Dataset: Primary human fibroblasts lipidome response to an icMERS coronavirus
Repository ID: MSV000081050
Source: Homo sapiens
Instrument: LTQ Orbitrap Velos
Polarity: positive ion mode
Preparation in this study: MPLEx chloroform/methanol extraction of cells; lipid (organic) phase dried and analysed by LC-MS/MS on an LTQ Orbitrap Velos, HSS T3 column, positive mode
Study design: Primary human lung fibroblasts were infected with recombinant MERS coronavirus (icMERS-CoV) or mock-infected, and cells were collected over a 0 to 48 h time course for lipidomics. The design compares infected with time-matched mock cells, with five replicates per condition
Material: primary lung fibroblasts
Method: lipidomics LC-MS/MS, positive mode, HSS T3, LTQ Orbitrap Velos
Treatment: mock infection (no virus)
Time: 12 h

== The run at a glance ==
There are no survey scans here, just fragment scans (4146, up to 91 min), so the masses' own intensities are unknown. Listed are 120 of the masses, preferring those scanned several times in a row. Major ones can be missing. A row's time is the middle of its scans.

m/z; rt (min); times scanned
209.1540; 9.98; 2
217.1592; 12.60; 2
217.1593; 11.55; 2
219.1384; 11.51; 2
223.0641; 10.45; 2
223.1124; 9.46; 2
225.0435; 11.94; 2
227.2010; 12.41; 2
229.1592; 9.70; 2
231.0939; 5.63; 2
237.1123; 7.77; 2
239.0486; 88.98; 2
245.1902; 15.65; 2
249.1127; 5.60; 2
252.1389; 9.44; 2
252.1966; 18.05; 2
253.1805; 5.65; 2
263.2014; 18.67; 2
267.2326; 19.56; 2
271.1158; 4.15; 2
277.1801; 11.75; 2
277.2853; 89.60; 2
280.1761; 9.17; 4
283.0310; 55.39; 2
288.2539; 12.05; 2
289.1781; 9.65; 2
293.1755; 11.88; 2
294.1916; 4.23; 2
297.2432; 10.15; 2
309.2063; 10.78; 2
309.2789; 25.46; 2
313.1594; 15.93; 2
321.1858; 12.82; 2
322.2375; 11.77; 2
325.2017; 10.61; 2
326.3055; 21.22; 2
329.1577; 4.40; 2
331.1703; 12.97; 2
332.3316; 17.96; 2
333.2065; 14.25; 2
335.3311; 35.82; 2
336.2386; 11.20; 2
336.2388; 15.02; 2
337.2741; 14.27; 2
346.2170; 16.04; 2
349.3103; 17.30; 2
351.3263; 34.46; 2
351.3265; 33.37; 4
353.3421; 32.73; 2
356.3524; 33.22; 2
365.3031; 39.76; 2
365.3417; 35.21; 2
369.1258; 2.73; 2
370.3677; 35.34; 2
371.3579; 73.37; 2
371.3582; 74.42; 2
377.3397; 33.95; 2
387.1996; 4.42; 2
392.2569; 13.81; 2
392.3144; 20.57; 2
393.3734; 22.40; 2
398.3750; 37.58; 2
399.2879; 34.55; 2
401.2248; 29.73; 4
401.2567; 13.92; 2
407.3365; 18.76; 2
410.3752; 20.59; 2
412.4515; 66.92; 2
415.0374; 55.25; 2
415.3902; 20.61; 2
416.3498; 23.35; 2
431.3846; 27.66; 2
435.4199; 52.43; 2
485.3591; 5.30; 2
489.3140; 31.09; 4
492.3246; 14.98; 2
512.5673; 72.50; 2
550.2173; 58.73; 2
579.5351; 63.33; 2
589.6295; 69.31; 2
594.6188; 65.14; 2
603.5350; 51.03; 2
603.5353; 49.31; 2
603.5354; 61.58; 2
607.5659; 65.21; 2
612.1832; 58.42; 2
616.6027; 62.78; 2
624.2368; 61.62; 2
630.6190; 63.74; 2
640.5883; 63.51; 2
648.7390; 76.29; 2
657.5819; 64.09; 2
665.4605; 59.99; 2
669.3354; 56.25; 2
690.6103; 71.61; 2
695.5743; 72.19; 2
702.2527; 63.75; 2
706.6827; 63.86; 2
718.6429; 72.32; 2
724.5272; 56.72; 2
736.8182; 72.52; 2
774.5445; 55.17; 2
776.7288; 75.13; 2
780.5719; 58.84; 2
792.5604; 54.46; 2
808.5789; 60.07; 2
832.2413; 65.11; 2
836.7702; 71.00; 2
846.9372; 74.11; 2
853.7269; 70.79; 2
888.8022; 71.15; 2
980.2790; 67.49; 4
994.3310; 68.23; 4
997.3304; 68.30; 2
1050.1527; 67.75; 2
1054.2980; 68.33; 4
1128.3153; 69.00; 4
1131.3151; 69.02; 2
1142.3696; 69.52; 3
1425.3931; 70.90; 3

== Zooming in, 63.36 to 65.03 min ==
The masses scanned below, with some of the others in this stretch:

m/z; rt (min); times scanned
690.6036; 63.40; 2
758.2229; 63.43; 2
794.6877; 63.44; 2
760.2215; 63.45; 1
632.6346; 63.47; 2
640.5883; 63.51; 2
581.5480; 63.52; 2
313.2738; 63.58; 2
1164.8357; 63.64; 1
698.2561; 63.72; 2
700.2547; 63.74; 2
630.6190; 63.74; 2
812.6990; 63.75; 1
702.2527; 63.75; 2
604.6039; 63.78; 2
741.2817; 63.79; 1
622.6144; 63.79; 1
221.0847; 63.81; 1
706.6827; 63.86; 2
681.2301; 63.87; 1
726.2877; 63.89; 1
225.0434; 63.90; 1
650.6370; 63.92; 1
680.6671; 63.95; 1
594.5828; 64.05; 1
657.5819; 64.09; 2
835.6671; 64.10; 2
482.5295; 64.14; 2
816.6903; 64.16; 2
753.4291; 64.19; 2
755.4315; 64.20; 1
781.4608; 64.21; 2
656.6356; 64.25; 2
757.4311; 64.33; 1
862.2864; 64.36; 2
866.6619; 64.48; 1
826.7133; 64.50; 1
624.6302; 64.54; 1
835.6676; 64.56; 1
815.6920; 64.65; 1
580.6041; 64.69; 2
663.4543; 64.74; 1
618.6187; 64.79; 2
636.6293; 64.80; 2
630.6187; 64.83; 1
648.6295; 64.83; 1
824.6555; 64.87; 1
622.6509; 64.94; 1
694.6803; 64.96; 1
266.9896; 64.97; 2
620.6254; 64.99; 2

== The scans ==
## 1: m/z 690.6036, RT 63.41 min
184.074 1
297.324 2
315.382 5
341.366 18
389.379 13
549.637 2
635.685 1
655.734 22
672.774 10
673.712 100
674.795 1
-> Ion formula probably C43H80NO5+. Some main peaks are unassigned, so the spectrum may be mixed.

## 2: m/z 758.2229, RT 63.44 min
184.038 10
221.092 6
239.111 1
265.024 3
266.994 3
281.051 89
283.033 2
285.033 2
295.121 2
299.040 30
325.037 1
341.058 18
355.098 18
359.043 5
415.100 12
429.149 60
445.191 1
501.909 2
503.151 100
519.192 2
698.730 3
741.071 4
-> Likely siloxane background ion. This scan alone may not settle the call. Confidence 0.93.

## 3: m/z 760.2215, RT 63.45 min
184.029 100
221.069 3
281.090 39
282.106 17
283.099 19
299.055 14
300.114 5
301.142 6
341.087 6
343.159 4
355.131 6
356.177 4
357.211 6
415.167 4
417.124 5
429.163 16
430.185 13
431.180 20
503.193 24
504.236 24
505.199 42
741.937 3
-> Likely siloxane background ion. This scan alone may not settle the call. Confidence 0.93.

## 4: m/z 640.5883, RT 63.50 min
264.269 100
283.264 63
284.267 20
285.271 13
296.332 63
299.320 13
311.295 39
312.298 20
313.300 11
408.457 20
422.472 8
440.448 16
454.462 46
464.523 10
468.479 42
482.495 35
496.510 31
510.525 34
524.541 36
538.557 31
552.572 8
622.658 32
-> The ion is C39H78NO5+. Confidence 0.97.
Assigned peaks: 264.269 = C18H34N+; 283.264 = C18H35O2+; 296.332 = C20H42N+; 311.295 = C20H39O2+; 408.457 = C28H58N+; 422.472 = C29H60N+; 440.448 = C28H58NO2+; 454.462 = C29H60NO2+; 468.479 = C30H62NO2+; 482.495 = C31H64NO2+; 496.510 = C32H66NO2+; 510.525 = C33H68NO2+; 524.541 = C34H70NO2+; 538.557 = C35H72NO2+; 552.572 = C36H74NO2+

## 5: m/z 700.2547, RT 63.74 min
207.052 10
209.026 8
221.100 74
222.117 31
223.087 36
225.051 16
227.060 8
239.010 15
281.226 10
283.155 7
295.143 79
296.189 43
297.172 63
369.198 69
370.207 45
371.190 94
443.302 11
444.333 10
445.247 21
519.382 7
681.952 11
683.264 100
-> Likely siloxane background ion. This scan alone may not settle the call. Confidence 0.93.

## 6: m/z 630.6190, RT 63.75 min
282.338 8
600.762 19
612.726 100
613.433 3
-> Likely inorganic or metal-containing ion. Confidence 0.80.

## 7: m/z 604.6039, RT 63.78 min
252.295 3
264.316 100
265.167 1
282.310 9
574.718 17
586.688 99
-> Ion formula probably C40H78NO2+. This scan alone may not settle the call. Some main peaks are unassigned, so the spectrum may be mixed.

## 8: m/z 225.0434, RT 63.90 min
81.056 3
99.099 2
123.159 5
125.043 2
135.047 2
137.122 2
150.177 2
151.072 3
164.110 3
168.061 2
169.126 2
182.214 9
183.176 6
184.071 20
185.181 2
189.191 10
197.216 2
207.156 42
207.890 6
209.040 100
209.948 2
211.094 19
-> Likely siloxane background ion. This scan alone may not settle the call. Confidence 0.93.

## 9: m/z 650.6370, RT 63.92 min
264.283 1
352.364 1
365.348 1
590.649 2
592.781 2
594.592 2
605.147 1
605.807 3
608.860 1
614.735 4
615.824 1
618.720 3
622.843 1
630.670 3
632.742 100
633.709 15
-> Likely inorganic or metal-containing ion. Confidence 0.65.

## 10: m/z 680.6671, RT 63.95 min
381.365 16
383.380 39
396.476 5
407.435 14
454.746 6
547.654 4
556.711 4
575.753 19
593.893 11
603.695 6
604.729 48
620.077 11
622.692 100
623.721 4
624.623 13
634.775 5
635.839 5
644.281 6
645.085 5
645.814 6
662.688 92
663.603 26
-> Likely inorganic or metal-containing ion. Confidence 0.65.

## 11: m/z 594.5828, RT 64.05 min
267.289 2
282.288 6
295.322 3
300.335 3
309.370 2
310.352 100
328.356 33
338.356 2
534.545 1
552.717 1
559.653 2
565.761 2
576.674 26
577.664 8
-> The ion is C38H76NO3+. This scan alone may not settle the call. Some main peaks are unassigned, so the spectrum may be mixed.

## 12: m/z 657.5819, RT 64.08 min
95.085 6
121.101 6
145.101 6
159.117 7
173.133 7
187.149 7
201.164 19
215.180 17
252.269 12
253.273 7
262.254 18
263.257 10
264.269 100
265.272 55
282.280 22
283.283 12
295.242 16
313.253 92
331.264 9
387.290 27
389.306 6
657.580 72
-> Fragments with one fitting formula: 173.133 C13H17+, 159.117 C12H15+, 145.101 C11H13+, 121.101 C9H13+, 95.085 C7H11+. No confident formula. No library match.

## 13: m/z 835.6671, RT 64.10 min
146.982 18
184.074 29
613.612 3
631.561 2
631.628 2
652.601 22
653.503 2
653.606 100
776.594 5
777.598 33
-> The ion is C47H93N2NaO6P+. Confidence 0.98.
Assigned peaks: 146.982 = C2H5NaO4P+; 776.594 = C44H84NNaO6P+

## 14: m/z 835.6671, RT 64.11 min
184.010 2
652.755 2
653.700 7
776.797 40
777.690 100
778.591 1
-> The ion is C47H93N2NaO6P+. This scan alone may not settle the call. Some main peaks are unassigned, so the spectrum may be mixed.

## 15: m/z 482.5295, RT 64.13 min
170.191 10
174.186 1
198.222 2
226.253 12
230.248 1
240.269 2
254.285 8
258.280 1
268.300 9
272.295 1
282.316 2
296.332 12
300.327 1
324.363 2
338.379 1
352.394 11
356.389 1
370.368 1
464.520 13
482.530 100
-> Ion C32H68NO+, likely [M+H]+ of C32H67NO; structure open. Confidence 0.95. Class: Organonitrogen compounds.
Assigned peaks: 170.191 = C11H24N+; 174.186 = C10H24NO+; 198.222 = C13H28N+; 226.253 = C15H32N+; 230.248 = C14H32NO+; 240.269 = C16H34N+; 254.285 = C17H36N+; 258.280 = C16H36NO+; 268.300 = C18H38N+; 272.295 = C17H38NO+; 282.316 = C19H40N+; 296.332 = C20H42N+; 300.327 = C19H42NO+; 324.363 = C22H46N+; 338.379 = C23H48N+; 352.394 = C24H50N+; 356.389 = C23H50NO+; 464.520 = C32H66N+; 482.530 = precursor
Possible structures for C32H67NO [M+H]+ (probability): CCCCCCCCCCCCCCCCCC[NH+]([O-])CCCCCCCCCCCCCC (in silico): 0.07; N,N-dihexadecylhydroxylamine, CCCCCCCCCCCCCCCCN(O)CCCCCCCCCCCCCCCC: 0.06; something else: 0.87

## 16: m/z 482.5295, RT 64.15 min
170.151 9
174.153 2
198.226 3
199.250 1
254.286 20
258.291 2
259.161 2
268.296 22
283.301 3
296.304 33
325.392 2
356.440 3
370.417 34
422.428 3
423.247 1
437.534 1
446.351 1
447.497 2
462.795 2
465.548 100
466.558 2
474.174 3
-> The ion is C32H68NO+. This scan alone may not settle the call. Some main peaks are unassigned, so the spectrum may be mixed.

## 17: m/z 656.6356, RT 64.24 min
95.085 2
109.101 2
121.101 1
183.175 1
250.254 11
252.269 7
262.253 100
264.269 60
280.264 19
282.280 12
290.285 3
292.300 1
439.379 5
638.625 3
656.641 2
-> Cer 44:3;O2, C44H83NO3, [M+H-H2O]+; ceramide by its class-specific fragments. Sum composition; the individual chains are not resolved.
Assigned peaks: 250.254 = C17H32N+; 252.269 = C17H34N+; 262.253 = C18H32N+; 264.269 = C18H34N+; 280.264 = C18H34NO+; 282.280 = C18H36NO+; 656.641 = precursor

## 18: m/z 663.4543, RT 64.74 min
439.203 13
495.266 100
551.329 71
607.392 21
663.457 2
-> [M+H]+ of C42H63O4P, probably Tris(2,4-di-tert-butylphenyl)phosphate, CC(C)(C)c1ccc(OP(=O)(Oc2ccc(C(C)(C)C)cc2C(C)(C)C)Oc2ccc(C(C)(C)C)cc2C(C)(C)C)c(C(C)(C)C)c1. Confidence 0.80. Class: Organic phosphoric acids and derivatives.
Assigned peaks: 439.203 = C26H32O4P+; 495.266 = C30H40O4P+; 551.329 = C34H48O4P+; 607.392 = C38H56O4P+; 663.457 = precursor
Possible structures for C42H63O4P [M+H]+ (probability): Tris(2,4-di-tert-butylphenyl)phosphate, CC(C)(C)c1ccc(OP(=O)(Oc2ccc(C(C)(C)C)cc2C(C)(C)C)Oc2ccc(C(C)(C)C)cc2C(C)(C)C)c(C(C)(C)C)c1: 0.80; tris(3,5-ditert-butylphenyl) phosphate, CC(C)(C)c1cc(OP(=O)(Oc2cc(C(C)(C)C)cc(C(C)(C)C)c2)Oc2cc(C(C)(C)C)cc(C(C)(C)C)c2)cc(C(C)(C)C)c1: 0.04; something else: 0.16

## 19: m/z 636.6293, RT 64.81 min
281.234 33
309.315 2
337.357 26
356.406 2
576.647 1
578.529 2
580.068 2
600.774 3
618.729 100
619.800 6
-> Ion formula probably C41H82NO3+. Some main peaks are unassigned, so the spectrum may be mixed.

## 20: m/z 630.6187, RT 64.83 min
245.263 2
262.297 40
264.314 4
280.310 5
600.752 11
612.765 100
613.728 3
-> Ion formula probably C42H80NO2+. This scan alone may not settle the call. Some main peaks are unassigned, so the spectrum may be mixed.

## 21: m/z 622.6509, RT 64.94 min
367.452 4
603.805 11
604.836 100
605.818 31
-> Ion formula probably C41H84NO2+.

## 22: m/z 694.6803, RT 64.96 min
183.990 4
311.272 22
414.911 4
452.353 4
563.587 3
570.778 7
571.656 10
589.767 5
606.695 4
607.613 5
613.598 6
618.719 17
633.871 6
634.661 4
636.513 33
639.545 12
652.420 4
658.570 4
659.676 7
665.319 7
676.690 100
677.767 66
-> Likely inorganic or metal-containing ion. Confidence 0.65.

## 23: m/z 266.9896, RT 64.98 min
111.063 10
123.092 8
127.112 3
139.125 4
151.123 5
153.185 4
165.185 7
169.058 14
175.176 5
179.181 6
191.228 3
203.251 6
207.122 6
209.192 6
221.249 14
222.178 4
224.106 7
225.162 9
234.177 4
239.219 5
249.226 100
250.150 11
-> Likely inorganic or metal-containing ion. This scan alone may not settle the call. Confidence 0.78.

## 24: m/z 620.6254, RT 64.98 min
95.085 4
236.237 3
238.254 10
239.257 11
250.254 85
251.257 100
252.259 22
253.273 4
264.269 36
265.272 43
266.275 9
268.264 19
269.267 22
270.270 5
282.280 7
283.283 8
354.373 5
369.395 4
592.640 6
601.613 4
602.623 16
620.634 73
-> Ion formula probably C41H80NO2+. What was isolated is the M+2 isotope of that ion.

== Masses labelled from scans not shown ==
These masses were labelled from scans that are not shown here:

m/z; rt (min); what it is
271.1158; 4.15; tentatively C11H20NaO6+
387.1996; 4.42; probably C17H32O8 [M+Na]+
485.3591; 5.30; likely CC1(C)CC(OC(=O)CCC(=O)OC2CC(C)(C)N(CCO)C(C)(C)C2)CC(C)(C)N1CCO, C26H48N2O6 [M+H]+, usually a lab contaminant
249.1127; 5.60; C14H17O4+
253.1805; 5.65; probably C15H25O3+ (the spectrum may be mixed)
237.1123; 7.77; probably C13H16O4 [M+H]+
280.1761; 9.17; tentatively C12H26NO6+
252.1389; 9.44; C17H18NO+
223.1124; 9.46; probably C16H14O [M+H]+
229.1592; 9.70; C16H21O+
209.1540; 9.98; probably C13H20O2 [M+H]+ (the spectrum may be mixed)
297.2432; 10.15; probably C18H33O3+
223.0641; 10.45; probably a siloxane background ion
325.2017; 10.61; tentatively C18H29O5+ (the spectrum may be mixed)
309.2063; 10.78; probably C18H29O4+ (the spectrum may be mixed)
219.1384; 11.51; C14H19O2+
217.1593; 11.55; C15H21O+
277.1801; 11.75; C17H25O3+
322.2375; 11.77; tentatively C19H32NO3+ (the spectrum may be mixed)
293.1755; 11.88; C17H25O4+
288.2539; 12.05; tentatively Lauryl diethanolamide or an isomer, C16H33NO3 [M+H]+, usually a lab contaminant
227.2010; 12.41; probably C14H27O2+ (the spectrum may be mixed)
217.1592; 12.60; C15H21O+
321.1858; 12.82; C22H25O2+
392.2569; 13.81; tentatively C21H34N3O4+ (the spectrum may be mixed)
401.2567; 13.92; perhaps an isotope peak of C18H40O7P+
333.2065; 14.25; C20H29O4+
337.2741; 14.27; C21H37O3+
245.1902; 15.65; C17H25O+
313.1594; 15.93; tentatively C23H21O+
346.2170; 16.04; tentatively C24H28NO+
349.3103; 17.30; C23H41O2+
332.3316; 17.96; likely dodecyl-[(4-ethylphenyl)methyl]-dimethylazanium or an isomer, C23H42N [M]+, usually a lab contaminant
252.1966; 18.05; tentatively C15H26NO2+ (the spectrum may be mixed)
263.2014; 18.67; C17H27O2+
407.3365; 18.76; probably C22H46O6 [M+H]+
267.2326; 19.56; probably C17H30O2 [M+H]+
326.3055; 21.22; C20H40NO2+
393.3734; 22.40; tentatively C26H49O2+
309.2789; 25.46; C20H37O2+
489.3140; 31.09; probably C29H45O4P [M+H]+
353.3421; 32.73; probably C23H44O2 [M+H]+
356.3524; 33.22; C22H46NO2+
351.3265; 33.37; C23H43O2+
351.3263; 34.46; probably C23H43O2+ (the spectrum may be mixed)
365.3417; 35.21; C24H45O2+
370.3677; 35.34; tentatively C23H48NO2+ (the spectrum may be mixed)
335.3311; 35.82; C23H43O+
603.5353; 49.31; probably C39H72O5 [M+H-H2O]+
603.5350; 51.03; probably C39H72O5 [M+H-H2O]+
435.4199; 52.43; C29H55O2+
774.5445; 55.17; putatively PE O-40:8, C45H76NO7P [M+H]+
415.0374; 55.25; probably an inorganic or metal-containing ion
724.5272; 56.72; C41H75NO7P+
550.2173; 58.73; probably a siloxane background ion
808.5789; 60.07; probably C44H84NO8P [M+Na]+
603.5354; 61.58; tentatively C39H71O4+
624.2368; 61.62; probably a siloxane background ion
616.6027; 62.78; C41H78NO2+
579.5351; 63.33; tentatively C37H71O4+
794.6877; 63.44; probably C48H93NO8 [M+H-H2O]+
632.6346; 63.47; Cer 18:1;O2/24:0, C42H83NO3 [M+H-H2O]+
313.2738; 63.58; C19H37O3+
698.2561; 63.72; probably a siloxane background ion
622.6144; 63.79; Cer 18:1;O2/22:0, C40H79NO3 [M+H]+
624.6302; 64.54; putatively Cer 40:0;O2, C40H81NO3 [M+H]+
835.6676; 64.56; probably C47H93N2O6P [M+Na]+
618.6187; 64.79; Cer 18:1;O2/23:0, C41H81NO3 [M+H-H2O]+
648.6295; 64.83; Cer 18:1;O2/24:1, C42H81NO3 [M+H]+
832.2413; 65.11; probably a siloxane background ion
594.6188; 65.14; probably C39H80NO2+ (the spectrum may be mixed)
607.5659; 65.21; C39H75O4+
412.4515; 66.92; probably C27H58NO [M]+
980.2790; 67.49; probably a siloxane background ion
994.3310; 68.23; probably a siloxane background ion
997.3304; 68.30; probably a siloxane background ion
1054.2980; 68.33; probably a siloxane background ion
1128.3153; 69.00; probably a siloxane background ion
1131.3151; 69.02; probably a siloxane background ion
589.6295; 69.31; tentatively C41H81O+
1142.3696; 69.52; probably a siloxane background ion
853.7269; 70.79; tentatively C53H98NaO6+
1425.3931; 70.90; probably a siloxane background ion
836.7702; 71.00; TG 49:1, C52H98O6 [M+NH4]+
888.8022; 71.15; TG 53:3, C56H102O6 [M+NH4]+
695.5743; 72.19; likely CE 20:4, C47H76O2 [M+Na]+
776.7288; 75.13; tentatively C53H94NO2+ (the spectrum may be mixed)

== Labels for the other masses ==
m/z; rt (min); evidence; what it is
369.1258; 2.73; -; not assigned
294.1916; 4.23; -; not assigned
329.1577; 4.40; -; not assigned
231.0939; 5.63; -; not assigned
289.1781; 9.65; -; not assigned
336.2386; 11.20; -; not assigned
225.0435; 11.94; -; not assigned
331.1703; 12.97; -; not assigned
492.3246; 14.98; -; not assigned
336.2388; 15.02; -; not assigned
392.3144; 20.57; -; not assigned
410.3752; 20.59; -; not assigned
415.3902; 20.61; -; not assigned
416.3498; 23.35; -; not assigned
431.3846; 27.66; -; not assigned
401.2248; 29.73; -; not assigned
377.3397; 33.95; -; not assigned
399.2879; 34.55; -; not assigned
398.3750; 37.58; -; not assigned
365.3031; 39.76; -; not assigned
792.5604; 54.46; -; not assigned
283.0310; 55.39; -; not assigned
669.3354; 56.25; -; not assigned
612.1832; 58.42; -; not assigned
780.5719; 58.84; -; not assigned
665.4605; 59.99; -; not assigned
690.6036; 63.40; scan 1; tentatively C43H80NO5+ (the spectrum may be mixed)
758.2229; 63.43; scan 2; probably a siloxane background ion
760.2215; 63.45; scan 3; probably a siloxane background ion
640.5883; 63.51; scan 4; C39H78NO5+
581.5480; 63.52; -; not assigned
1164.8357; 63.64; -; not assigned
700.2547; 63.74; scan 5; probably a siloxane background ion
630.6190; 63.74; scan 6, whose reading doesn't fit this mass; not assigned
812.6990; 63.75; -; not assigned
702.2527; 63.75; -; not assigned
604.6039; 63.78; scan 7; tentatively C40H78NO2+ (the spectrum may be mixed)
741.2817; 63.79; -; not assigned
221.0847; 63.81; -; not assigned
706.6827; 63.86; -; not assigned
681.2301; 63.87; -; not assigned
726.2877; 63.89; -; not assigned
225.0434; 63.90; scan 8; probably a siloxane background ion
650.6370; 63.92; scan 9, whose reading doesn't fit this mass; not assigned
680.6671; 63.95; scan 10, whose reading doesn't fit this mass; not assigned
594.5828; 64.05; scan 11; probably C38H76NO3+ (the spectrum may be mixed)
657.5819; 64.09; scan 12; not assigned
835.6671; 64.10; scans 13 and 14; C47H93N2NaO6P+
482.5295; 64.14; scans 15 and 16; probably C32H67NO [M+H]+
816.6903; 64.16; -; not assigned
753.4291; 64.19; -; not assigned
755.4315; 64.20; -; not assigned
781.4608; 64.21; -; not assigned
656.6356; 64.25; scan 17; Cer 44:3;O2, C44H83NO3 [M+H-H2O]+
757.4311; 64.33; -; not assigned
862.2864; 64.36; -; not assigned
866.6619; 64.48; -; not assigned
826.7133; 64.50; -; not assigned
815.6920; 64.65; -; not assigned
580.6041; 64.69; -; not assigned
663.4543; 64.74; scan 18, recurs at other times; likely Tris(2,4-di-tert-butylphenyl)phosphate, C42H63O4P [M+H]+, usually a lab contaminant (perhaps background, or a peak's tail)
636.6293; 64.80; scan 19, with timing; probably [M+H]+ of the molecule that gives 618.6187 (Cer 18:1;O2/23:0)
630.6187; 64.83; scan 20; tentatively C42H80NO2+ (the spectrum may be mixed)
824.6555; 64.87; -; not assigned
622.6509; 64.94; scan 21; tentatively C41H84NO2+
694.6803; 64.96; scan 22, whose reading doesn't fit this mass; not assigned
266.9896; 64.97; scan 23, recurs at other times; probably an inorganic or metal-containing ion (perhaps background, or a peak's tail)
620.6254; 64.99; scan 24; perhaps an isotope peak of C41H80NO2+
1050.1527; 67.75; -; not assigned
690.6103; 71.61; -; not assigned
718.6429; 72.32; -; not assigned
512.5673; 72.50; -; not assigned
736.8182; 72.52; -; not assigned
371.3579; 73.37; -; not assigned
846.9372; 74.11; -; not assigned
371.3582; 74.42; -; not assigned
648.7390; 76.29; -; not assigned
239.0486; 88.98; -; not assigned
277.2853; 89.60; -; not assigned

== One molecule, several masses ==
- At 64.79 min, 2 masses probably come from one molecule, Cer 18:1;O2/23:0 (C41H81NO3): 618.6187 [M+H-H2O]+ and 636.6293 [M+H]+.